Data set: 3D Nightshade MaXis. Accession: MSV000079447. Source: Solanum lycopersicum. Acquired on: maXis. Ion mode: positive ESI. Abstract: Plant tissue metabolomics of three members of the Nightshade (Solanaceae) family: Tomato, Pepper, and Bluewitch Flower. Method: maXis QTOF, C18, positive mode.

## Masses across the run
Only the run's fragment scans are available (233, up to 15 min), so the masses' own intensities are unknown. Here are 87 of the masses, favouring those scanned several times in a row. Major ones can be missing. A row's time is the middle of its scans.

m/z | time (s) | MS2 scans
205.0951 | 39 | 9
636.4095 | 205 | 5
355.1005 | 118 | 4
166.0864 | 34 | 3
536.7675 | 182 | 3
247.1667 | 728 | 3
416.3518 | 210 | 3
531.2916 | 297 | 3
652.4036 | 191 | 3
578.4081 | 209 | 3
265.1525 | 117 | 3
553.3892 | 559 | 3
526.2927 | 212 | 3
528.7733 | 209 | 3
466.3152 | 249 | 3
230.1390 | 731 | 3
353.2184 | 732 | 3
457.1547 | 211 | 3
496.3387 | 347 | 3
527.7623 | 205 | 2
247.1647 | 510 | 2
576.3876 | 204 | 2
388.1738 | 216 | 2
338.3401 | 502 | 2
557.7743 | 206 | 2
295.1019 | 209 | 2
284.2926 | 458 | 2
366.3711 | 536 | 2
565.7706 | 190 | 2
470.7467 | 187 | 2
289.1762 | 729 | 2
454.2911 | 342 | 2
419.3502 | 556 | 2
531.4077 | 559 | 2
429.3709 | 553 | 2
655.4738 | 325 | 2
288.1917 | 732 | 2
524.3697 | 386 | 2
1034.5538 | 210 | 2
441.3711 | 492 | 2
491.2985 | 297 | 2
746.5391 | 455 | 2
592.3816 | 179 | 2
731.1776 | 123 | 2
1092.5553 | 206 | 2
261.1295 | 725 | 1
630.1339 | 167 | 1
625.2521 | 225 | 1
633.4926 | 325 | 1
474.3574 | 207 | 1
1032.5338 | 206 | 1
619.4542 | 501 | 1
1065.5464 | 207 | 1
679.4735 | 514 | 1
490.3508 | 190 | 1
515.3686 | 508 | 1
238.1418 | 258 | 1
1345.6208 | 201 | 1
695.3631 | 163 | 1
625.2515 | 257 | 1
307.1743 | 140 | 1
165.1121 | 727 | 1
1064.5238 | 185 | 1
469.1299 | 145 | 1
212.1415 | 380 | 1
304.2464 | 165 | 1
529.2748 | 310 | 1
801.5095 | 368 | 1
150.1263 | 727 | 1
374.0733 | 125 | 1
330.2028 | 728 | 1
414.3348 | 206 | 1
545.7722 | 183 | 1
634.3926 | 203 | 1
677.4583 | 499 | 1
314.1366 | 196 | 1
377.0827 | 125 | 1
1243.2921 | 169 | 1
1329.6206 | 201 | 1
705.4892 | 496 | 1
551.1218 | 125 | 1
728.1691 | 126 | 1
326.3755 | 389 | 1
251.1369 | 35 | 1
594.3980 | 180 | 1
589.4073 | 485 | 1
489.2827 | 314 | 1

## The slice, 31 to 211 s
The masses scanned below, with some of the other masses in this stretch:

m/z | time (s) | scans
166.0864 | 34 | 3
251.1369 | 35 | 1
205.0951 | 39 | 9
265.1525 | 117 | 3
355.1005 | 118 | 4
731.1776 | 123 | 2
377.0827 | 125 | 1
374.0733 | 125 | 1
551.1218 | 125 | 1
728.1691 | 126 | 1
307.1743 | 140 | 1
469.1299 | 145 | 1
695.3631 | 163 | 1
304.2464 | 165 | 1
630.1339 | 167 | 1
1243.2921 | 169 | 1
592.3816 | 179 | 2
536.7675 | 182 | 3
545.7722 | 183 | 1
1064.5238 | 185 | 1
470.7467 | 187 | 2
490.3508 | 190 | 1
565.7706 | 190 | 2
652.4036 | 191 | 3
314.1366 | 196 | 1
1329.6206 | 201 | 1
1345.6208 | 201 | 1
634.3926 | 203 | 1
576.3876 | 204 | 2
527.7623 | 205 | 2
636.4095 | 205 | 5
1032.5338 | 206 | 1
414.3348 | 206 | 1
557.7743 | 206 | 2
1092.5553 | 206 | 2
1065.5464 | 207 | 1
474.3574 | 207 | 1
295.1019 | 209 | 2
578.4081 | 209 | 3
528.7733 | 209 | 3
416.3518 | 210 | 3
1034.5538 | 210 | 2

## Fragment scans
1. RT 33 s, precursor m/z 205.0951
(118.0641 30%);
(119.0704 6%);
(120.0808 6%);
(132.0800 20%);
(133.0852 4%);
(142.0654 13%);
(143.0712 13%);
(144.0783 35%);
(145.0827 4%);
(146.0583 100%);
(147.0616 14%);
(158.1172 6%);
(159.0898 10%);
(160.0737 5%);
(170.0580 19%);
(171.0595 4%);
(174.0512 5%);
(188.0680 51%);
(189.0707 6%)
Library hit: Tryptophan; C11H12N2O2; [M+H]+; NC(Cc1c[nH]c2ccccc12)C(=O)O. Compound class: Indoles and derivatives.
Peak assignments:
- m/z 188.0680 C11H10NO2+
- m/z 170.0580 C11H8NO+
- m/z 160.0737 C10H10NO+
- m/z 159.0898 C10H11N2+ tryptophan immonium
- m/z 146.0583 C9H8NO+
- m/z 144.0783 C10H10N+
- m/z 142.0654 C10H8N+
- m/z 132.0800 C9H10N+ (*Cc1c[nH]c2ccccc12)
- m/z 118.0641 C8H8N+ (*c1c[nH]c2ccccc12)

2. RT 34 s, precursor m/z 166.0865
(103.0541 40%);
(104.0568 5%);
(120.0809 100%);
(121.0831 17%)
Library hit: Phenylalanine; C9H11NO2; [M+H]+; C(N)(Cc1ccccc1)C(=O)O. Regioisomers cannot be ruled out by MS2. (Organic acids and derivatives / Carboxylic acids and derivatives).
Peak assignments:
- m/z 120.0809 C8H10N+
- m/z 103.0541 C8H7+

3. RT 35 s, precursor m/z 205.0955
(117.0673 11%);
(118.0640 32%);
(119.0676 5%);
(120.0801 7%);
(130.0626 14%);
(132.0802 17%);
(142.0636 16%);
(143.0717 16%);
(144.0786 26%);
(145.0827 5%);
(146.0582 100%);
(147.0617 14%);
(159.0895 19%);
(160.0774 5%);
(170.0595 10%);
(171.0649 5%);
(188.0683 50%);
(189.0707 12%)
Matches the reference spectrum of Tryptophan. Formula C11H12N2O2, ion [M+H]+, structure NC(Cc1c[nH]c2ccccc12)C(=O)O. Class: Indoles and derivatives.
Peak assignments:
- m/z 188.0683 C11H10NO2+
- m/z 170.0595 C11H8NO+
- m/z 159.0895 C10H11N2+ tryptophan immonium
- m/z 146.0582 C9H8NO+
- m/z 144.0786 C10H10N+
- m/z 142.0636 C10H8N+
- m/z 132.0802 C9H10N+ (*Cc1c[nH]c2ccccc12)
- m/z 130.0626 C9H8N+ indolylmethyl (quinolinium)
- m/z 118.0640 C8H8N+ (*c1c[nH]c2ccccc12)
- m/z 117.0673 C9H9+

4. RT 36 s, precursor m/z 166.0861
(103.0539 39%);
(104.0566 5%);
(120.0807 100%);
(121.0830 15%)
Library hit: Phenylalanine; C9H11NO2; [M+H]+; NC(Cc1ccccc1)C(=O)O. Class: Carboxylic acids and derivatives.
Peak assignments:
- m/z 120.0807 C8H10N+
- m/z 103.0539 C8H7+

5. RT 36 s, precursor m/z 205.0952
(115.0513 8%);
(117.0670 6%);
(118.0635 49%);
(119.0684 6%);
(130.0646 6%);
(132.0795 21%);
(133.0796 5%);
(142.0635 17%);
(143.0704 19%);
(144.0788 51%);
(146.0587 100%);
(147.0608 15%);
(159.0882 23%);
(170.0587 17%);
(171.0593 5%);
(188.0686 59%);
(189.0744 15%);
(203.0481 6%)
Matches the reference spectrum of Tryptophan. Formula C11H12N2O2, ion [M+H]+, structure NC(Cc1c[nH]c2ccccc12)C(=O)O. Stereochemistry is not determined. Belongs to Organoheterocyclic compounds > Indoles and derivatives.
Peak assignments:
- m/z 188.0686 C11H10NO2+
- m/z 170.0587 C11H8NO+
- m/z 146.0587 C9H8NO+
- m/z 144.0788 C10H10N+
- m/z 142.0635 C10H8N+
- m/z 132.0795 C9H10N+ (*Cc1c[nH]c2ccccc12)
- m/z 130.0646 C9H8N+ indolylmethyl (quinolinium)
- m/z 118.0635 C8H8N+ (*c1c[nH]c2ccccc12)

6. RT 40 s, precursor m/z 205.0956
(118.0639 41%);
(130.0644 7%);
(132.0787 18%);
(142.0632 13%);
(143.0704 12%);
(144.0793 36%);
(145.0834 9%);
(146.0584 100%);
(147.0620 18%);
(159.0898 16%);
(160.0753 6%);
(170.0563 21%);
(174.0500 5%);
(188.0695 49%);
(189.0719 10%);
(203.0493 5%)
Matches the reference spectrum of Tryptophan. Formula C11H12N2O2, ion [M+H]+, structure NC(Cc1c[nH]c2ccccc12)C(=O)O. Isomers are not excluded. Compound class: Organoheterocyclic compounds / Indoles and derivatives.
Peak assignments:
- m/z 188.0695 C11H10NO2+
- m/z 159.0898 C10H11N2+ tryptophan immonium
- m/z 146.0584 C9H8NO+
- m/z 144.0793 C10H10N+
- m/z 142.0632 C10H8N+
- m/z 132.0787 C9H10N+ (*Cc1c[nH]c2ccccc12)
- m/z 130.0644 C9H8N+ indolylmethyl (quinolinium)
- m/z 118.0639 C8H8N+ (*c1c[nH]c2ccccc12)

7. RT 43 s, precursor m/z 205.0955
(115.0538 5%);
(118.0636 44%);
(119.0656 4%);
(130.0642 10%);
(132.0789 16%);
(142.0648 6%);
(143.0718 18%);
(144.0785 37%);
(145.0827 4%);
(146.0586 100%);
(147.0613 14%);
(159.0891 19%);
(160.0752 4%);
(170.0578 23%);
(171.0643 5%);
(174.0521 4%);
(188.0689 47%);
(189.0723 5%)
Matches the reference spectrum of Tryptophan. Formula C11H12N2O2, ion [M+H]+, structure NC(Cc1c[nH]c2ccccc12)C(=O)O. A positional isomer or stereoisomer could give the same spectrum. (Organoheterocyclic compounds > Indoles and derivatives).
Peak assignments:
- m/z 188.0689 C11H10NO2+
- m/z 170.0578 C11H8NO+
- m/z 159.0891 C10H11N2+ tryptophan immonium
- m/z 146.0586 C9H8NO+
- m/z 144.0785 C10H10N+
- m/z 142.0648 C10H8N+
- m/z 132.0789 C9H10N+ (*Cc1c[nH]c2ccccc12)
- m/z 130.0642 C9H8N+ indolylmethyl (quinolinium)
- m/z 118.0636 C8H8N+ (*c1c[nH]c2ccccc12)

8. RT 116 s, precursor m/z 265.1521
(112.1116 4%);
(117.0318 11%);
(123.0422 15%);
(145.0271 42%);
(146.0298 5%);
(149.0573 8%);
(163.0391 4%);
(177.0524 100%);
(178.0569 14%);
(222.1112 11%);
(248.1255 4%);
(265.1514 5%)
[M+H]+ of C14H20N2O3. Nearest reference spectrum Feruloylputrescine, COc1cc(C=CC(=O)NCCCCN)ccc1O; the fit is partial, so an isomer is as likely. Compound class: Phenylpropanoids and polyketides > Cinnamic acids and derivatives.
Peak assignments:
- m/z 265.1514 C14H21N2O3+ precursor
- m/z 248.1255 C14H18NO3+
- m/z 177.0524 C10H9O3+
- m/z 149.0573 C9H9O2+
- m/z 145.0271 C9H5O2+
- m/z 117.0318 C8H5O+

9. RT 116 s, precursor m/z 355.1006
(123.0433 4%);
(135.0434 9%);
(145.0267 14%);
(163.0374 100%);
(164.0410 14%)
C16H18O9, seen as [M+H]+. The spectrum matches Chlorogenic Acid, O=C(C=Cc1ccc(O)c(O)c1)OC1CC(O)(C(=O)O)CC(O)C1O (MSI level 2). The spectrum does not separate it from Cryptochlorogenic acid (O=C(C=Cc1ccc(O)c(O)c1)OC1C(O)CC(O)(C(=O)O)CC1O). (Organooxygen compounds).
Peak assignments:
- m/z 163.0374 C9H7O3+
- m/z 145.0267 C9H5O2+
- m/z 135.0434 C8H7O2+

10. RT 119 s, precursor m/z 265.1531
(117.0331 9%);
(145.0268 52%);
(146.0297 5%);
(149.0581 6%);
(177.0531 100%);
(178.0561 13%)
Putatively Feruloylputrescine (C14H20N2O3, [M+H]+): COc1cc(C=CC(=O)NCCCCN)ccc1O. Class: Phenylpropanoids and polyketides > Cinnamic acids and derivatives.
Peak assignments:
- m/z 177.0531 C10H9O3+ feruloyl acylium
- m/z 149.0581 C9H9O2+ (*C=Cc1ccc(O)c(OC)c1)
- m/z 145.0268 C9H5O2+
- m/z 117.0331 C8H5O+

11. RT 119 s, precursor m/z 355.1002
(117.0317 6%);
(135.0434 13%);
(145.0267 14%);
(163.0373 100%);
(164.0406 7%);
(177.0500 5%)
Neutral formula C16H18O9 ([M+H]+); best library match Chlorogenic Acid, SMILES O=C(C=Cc1ccc(O)c(O)c1)OC1CC(O)(C(=O)O)CC(O)C1O. The isomer Cryptochlorogenic acid (O=C(C=Cc1ccc(O)c(O)c1)OC1C(O)CC(O)(C(=O)O)CC1O) fits about as well. Class: Organic oxygen compounds / Organooxygen compounds.
Peak assignments:
- m/z 163.0373 C9H7O3+
- m/z 145.0267 C9H5O2+
- m/z 135.0434 C8H7O2+
- m/z 117.0317 C8H5O+

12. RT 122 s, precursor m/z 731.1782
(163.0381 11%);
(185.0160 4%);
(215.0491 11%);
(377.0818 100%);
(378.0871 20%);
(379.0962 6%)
Comes out with scan 9, and the two masses fit one molecule, C16H18O9, as [M+H]+ there and [2M+Na]+ here. The ion is then C32H36NaO18+.
Peak assignments:
- m/z 163.0381 C9H7O3+

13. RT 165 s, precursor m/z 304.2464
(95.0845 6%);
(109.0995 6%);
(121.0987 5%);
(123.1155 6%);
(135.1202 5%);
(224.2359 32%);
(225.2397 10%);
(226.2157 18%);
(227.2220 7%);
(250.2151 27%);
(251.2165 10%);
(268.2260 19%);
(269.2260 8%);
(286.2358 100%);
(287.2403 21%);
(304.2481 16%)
Likely formula C16H33NO4 ([M+H]+, ion C16H34NO4+). (p = 0.90).
Peak assignments:
- m/z 304.2481 C16H34NO4+ precursor
- m/z 286.2358 C16H32NO3+
- m/z 268.2260 C16H30NO2+
- m/z 250.2151 C16H28NO+
- m/z 226.2157 C14H28NO+
- m/z 224.2359 C15H30N+
- m/z 123.1155 C9H15+
- m/z 121.0987 C9H13+
- m/z 109.0995 C8H13+
- m/z 95.0845 C7H11+

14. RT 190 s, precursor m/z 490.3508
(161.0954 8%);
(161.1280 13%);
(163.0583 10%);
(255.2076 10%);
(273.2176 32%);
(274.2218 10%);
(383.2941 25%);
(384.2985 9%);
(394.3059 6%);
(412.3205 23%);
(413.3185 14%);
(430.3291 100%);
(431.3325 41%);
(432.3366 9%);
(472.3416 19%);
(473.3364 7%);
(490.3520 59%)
Likely formula C29H47NO5 ([M+H]+, ion C29H48NO5+). (p = 0.93). Likely class: Steroids and steroid derivatives.
Possible structures for C29H47NO5 [M+H]+ (probability):
- CC(=O)OC1CC(CO)CNC12OC1CC3C4CCC5CC(O)CCC5(C)C4CCC3(C)C1C2C (in silico): 0.15
- CC(=O)OC1CCC2(C)C(CCC3C2CCC2(C)C3CC3OC4(NCC(CO)CC4O)C(C)C32)C1 (in silico): 0.03
- something else: 0.82
Peak assignments:
- m/z 490.3520 C29H48NO5+ precursor
- m/z 472.3416 C29H46NO4+
- m/z 430.3291 C27H44NO3+
- m/z 413.3185 C24H45O5+
- m/z 412.3205 C27H42NO2+
- m/z 394.3059 C27H40NO+
- m/z 383.2941 C26H39O2+
- m/z 273.2176 C19H29O+
- m/z 255.2076 C19H27+
- m/z 163.0583 C6H11O5+
- m/z 161.0954 C11H13O+

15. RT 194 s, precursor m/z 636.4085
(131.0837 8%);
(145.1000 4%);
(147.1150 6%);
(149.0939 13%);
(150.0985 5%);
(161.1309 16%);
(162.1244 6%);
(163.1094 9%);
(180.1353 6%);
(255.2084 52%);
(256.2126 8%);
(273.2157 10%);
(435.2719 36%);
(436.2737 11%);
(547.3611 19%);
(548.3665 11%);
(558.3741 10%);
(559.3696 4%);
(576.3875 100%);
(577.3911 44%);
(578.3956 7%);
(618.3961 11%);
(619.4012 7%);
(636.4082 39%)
Likely formula C35H57NO9 ([M+H]+, ion C35H58NO9+). (p = 0.95). Likely class: Steroids and steroid derivatives.
Possible structures for C35H57NO9 [M+H]+ (probability):
- CC(=O)OC1CC(C)CNC12OC1CC3C4CCC5CC(OC6OC(CO)C(O)C(O)C6O)CCC5(C)C4CCC3(C)C1C2C (in silico): 0.19
- something else: 0.81
Peak assignments:
- m/z 636.4082 C35H58NO9+ precursor
- m/z 618.3961 C35H56NO8+
- m/z 576.3875 C33H54NO7+
- m/z 558.3741 C33H52NO6+
- m/z 547.3611 C32H51O7+
- m/z 435.2719 C25H39O6+
- m/z 255.2084 C19H27+
- m/z 180.1353 C11H18NO+
- m/z 163.1094 C11H15O+
- m/z 161.1309 C12H17+
- m/z 149.0939 C10H13O+
- m/z 147.1150 C11H15+
- m/z 145.1000 C11H13+
- m/z 131.0837 C10H11+

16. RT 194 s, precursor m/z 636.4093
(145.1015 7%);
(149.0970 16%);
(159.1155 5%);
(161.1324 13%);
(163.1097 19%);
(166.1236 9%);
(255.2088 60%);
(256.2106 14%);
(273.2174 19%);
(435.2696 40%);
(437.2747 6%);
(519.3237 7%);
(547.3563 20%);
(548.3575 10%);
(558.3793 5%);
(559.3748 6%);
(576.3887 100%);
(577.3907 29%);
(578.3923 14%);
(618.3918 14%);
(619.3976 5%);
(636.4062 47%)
Likely formula C35H57NO9 ([M+H]+, ion C35H58NO9+). (p = 0.94). Likely class: Steroids and steroid derivatives.
Possible structures for C35H57NO9 [M+H]+ (probability):
- CC(=O)OC1CC(C)CNC12OC1CC3C4CCC5CC(OC6OC(CO)C(O)C(O)C6O)CCC5(C)C4CCC3(C)C1C2C (in silico): 0.19
- something else: 0.81
Peak assignments:
- m/z 636.4062 C35H58NO9+ precursor
- m/z 618.3918 C35H56NO8+
- m/z 576.3887 C33H54NO7+
- m/z 559.3748 C30H55O9+
- m/z 558.3793 C33H52NO6+
- m/z 547.3563 C32H51O7+
- m/z 519.3237 C30H47O7+
- m/z 435.2696 C25H39O6+
- m/z 273.2174 C19H29O+
- m/z 255.2088 C19H27+
- m/z 163.1097 C11H15O+
- m/z 161.1324 C12H17+
- m/z 159.1155 C12H15+
- m/z 145.1015 C11H13+

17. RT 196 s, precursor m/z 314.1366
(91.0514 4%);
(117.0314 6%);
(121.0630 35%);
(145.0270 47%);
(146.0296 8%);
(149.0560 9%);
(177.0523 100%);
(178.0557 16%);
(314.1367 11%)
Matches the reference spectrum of feruloyltyramine. Formula C18H19NO4, ion [M+H]+, structure c1cc(CCN=C(O)C=Cc2ccc(O)c(OC)c2)ccc1O. (Phenols).
Peak assignments:
- m/z 314.1367 C18H20NO4+ precursor
- m/z 177.0523 C10H9O3+
- m/z 145.0270 C9H5O2+
- m/z 121.0630 C8H9O+ (*CCc1ccc(O)cc1)
- m/z 117.0314 C8H5O+

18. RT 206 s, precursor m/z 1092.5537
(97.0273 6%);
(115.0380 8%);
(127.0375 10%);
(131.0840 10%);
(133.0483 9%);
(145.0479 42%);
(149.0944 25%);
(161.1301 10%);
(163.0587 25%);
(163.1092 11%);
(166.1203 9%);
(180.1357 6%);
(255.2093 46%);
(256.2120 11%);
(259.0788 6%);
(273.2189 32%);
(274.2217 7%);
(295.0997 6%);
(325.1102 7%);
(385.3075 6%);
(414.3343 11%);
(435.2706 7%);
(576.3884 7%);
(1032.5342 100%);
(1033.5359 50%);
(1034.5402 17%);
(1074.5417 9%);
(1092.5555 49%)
Likely formula C52H85NO23 ([M+H]+, ion C52H86NO23+). (p = 0.94). Likely class: Steroids and steroid derivatives.
Possible structures for C52H85NO23 [M+H]+ (probability):
- CC(=O)OC1CC(C)CNC12OC1CC3C4CCC5CC(OC6OC(CO)C(OC7OC(CO)C(O)C(OC8OCC(O)C(O)C8O)C7OC7OC(CO)C(O)C(O)C7O)C(O)C6O)CCC5(C)C4CCC3(C)C1C2C: 0.41
- something else: 0.59
Peak assignments:
- m/z 1092.5555 C52H86NO23+ precursor
- m/z 1074.5417 C52H84NO22+
- m/z 1032.5342 C50H82NO21+
- m/z 435.2706 C25H39O6+
- m/z 414.3343 C27H44NO2+
- m/z 385.3075 C26H41O2+
- m/z 325.1102 C12H21O10+
- m/z 295.0997 C11H19O9+
- m/z 273.2189 C19H29O+
- m/z 259.0788 C11H15O7+
- m/z 255.2093 C19H27+
- m/z 180.1357 C11H18NO+
- m/z 166.1203 C10H16NO+
- m/z 163.1092 C11H15O+
- m/z 163.0587 C6H11O5+
- m/z 161.1301 C12H17+
- m/z 149.0944 C10H13O+
- m/z 145.0479 C6H9O4+
- m/z 133.0483 C5H9O4+
- m/z 131.0840 C10H11+
- m/z 127.0375 C6H7O3+
- m/z 115.0380 C5H7O3+
- m/z 97.0273 C5H5O2+

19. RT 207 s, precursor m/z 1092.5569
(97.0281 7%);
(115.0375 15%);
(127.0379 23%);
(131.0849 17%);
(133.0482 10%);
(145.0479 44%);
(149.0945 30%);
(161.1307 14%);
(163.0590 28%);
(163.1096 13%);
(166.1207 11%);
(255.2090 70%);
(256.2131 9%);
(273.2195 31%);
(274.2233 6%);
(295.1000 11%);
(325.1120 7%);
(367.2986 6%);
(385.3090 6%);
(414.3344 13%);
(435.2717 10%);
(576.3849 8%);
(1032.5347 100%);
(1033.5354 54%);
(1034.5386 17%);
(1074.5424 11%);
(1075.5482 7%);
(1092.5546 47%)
Likely formula C52H85NO23 ([M+H]+, ion C52H86NO23+). (p = 0.94). Likely class: Steroids and steroid derivatives.
Possible structures for C52H85NO23 [M+H]+ (probability):
- CC(=O)OC1CC(C)CNC12OC1CC3C4CCC5CC(OC6OC(CO)C(OC7OC(CO)C(O)C(OC8OCC(O)C(O)C8O)C7OC7OC(CO)C(O)C(O)C7O)C(O)C6O)CCC5(C)C4CCC3(C)C1C2C: 0.41
- something else: 0.59
Peak assignments:
- m/z 1092.5546 C52H86NO23+ precursor
- m/z 1074.5424 C52H84NO22+
- m/z 1032.5347 C50H82NO21+
- m/z 435.2717 C25H39O6+
- m/z 414.3344 C27H44NO2+
- m/z 385.3090 C26H41O2+
- m/z 367.2986 C26H39O+
- m/z 325.1120 C12H21O10+
- m/z 295.1000 C11H19O9+
- m/z 273.2195 C19H29O+
- m/z 255.2090 C19H27+
- m/z 166.1207 C10H16NO+
- m/z 163.1096 C11H15O+
- m/z 163.0590 C6H11O5+
- m/z 161.1307 C12H17+
- m/z 149.0945 C10H13O+
- m/z 145.0479 C6H9O4+
- m/z 133.0482 C5H9O4+
- m/z 131.0849 C10H11+
- m/z 127.0379 C6H7O3+
- m/z 115.0375 C5H7O3+
- m/z 97.0281 C5H5O2+

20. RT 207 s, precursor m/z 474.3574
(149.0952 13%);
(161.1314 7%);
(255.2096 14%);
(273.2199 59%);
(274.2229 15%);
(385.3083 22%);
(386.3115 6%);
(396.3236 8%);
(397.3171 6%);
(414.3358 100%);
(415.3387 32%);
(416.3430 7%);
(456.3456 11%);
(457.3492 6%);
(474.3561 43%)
Ion formula C29H48NO4+; adduct and structure open. (p = 0.99). Likely class: Steroids and steroid derivatives.
Peak assignments:
- m/z 474.3561 C29H48NO4+ precursor
- m/z 456.3456 C29H46NO3+
- m/z 414.3358 C27H44NO2+
- m/z 396.3236 C27H42NO+
- m/z 385.3083 C26H41O2+
- m/z 273.2199 C19H29O+
- m/z 255.2096 C19H27+
- m/z 161.1314 C12H17+
- m/z 149.0952 C10H13O+

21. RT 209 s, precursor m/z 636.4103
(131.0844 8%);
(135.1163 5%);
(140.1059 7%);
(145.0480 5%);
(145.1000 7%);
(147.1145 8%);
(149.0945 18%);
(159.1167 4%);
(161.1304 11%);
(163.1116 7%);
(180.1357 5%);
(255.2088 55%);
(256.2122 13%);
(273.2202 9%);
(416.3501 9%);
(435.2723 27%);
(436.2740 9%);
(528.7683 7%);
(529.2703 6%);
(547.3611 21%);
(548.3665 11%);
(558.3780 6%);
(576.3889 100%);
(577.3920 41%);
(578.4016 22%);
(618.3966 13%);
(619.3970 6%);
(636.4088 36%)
Likely formula C35H57NO9 ([M+H]+, ion C35H58NO9+). (p = 0.93). Likely class: Steroids and steroid derivatives.
Possible structures for C35H57NO9 [M+H]+ (probability):
- CC(=O)OC1CC(C)CNC12OC1CC3C4CCC5CC(OC6OC(CO)C(O)C(O)C6O)CCC5(C)C4CCC3(C)C1C2C (in silico): 0.19
- something else: 0.81
Peak assignments:
- m/z 636.4088 C35H58NO9+ precursor
- m/z 618.3966 C35H56NO8+
- m/z 578.4016 C33H56NO7+
- m/z 576.3889 C33H54NO7+
- m/z 558.3780 C33H52NO6+
- m/z 547.3611 C32H51O7+
- m/z 435.2723 C25H39O6+
- m/z 416.3501 C27H46NO2+
- m/z 273.2202 C19H29O+
- m/z 255.2088 C19H27+
- m/z 180.1357 C11H18NO+
- m/z 163.1116 C11H15O+
- m/z 161.1304 C12H17+
- m/z 159.1167 C12H15+
- m/z 149.0945 C10H13O+
- m/z 147.1145 C11H15+
- m/z 145.1000 C11H13+
- m/z 145.0480 C6H9O4+
- m/z 140.1059 C8H14NO+
- m/z 135.1163 C10H15+
- m/z 131.0844 C10H11+

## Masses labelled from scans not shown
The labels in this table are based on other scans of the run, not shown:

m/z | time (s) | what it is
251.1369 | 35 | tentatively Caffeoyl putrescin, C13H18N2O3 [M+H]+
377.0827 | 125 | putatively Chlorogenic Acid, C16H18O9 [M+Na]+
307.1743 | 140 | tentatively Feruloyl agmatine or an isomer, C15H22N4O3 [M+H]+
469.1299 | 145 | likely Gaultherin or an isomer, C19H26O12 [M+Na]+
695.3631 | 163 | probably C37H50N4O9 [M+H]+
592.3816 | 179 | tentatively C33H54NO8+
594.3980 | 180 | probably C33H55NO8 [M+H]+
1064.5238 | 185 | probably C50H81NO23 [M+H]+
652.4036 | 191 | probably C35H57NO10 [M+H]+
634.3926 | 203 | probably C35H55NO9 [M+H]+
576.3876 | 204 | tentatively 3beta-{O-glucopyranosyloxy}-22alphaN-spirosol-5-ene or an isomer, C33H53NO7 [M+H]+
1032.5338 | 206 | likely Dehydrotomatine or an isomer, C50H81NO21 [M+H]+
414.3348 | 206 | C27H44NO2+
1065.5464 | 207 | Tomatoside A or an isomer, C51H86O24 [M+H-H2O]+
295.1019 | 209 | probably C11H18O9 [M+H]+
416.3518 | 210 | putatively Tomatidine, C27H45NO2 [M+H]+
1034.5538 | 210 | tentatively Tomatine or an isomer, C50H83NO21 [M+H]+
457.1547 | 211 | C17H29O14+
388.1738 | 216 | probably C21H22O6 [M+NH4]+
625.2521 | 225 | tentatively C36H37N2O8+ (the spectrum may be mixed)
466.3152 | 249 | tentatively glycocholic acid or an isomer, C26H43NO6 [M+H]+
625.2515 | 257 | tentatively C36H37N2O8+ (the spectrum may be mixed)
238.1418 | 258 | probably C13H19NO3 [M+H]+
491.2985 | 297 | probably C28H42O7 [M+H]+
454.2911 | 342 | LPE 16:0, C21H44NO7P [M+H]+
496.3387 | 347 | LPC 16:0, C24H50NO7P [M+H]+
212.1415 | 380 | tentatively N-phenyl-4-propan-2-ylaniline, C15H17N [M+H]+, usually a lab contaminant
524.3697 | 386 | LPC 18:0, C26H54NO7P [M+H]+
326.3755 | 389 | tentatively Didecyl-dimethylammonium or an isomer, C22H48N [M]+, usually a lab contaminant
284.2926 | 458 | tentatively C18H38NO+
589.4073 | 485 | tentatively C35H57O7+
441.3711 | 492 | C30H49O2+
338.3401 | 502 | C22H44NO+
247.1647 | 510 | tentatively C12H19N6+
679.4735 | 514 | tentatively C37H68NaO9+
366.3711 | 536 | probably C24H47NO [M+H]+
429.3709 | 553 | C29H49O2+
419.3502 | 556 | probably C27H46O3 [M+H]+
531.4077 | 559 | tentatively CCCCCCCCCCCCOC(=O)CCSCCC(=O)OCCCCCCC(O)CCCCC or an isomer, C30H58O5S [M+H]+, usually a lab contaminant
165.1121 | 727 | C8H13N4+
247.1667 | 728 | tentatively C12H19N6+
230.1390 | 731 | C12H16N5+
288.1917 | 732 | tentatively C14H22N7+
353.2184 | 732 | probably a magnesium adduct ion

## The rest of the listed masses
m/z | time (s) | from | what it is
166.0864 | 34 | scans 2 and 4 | putatively Phenylalanine, C9H11NO2 [M+H]+
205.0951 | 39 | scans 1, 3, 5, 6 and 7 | putatively Tryptophan, C11H12N2O2 [M+H]+
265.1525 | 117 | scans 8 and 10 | putatively Feruloylputrescine, C14H20N2O3 [M+H]+
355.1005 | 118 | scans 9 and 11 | putatively Chlorogenic Acid or an isomer, C16H18O9 [M+H]+
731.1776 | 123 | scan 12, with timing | probably [2M+Na]+ of the molecule that gives 355.1005 (putatively Chlorogenic Acid or an isomer)
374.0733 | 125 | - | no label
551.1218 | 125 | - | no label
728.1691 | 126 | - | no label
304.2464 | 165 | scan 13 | probably C16H33NO4 [M+H]+
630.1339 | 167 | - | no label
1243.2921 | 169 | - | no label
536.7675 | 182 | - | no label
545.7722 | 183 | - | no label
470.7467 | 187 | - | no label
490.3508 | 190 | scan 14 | probably C29H47NO5 [M+H]+
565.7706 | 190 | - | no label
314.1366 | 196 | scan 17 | putatively feruloyltyramine, C18H19NO4 [M+H]+
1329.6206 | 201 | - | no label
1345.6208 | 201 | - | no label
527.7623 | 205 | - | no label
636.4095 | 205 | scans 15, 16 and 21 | probably C35H57NO9 [M+H]+
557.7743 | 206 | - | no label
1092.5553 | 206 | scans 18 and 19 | probably C52H85NO23 [M+H]+
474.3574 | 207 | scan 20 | C29H48NO4+
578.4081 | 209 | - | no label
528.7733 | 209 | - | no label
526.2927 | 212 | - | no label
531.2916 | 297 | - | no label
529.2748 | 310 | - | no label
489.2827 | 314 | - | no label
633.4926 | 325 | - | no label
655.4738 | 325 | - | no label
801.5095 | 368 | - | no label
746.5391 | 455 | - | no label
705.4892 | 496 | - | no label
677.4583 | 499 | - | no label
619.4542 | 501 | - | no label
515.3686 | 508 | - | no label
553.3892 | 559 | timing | probably [M+Na]+ of the molecule that gives 531.4077 (tentatively CCCCCCCCCCCCOC(=O)CCSCCC(=O)OCCCCCCC(O)CCCCC or an isomer), usually a lab contaminant
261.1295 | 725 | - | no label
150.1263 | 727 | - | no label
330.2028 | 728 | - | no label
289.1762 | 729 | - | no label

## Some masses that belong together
- At 118 s, 2 masses probably come from one molecule, putatively Chlorogenic Acid or an isomer (C16H18O9): 355.1005 [M+H]+ and 731.1776 [2M+Na]+.
- At 559 s, 2 masses probably come from one molecule, tentatively CCCCCCCCCCCCOC(=O)CCSCCC(=O)OCCCCCCC(O)CCCCC or an isomer (C30H58O5S), usually a lab contaminant: 531.4077 [M+H]+ and 553.3892 [M+Na]+.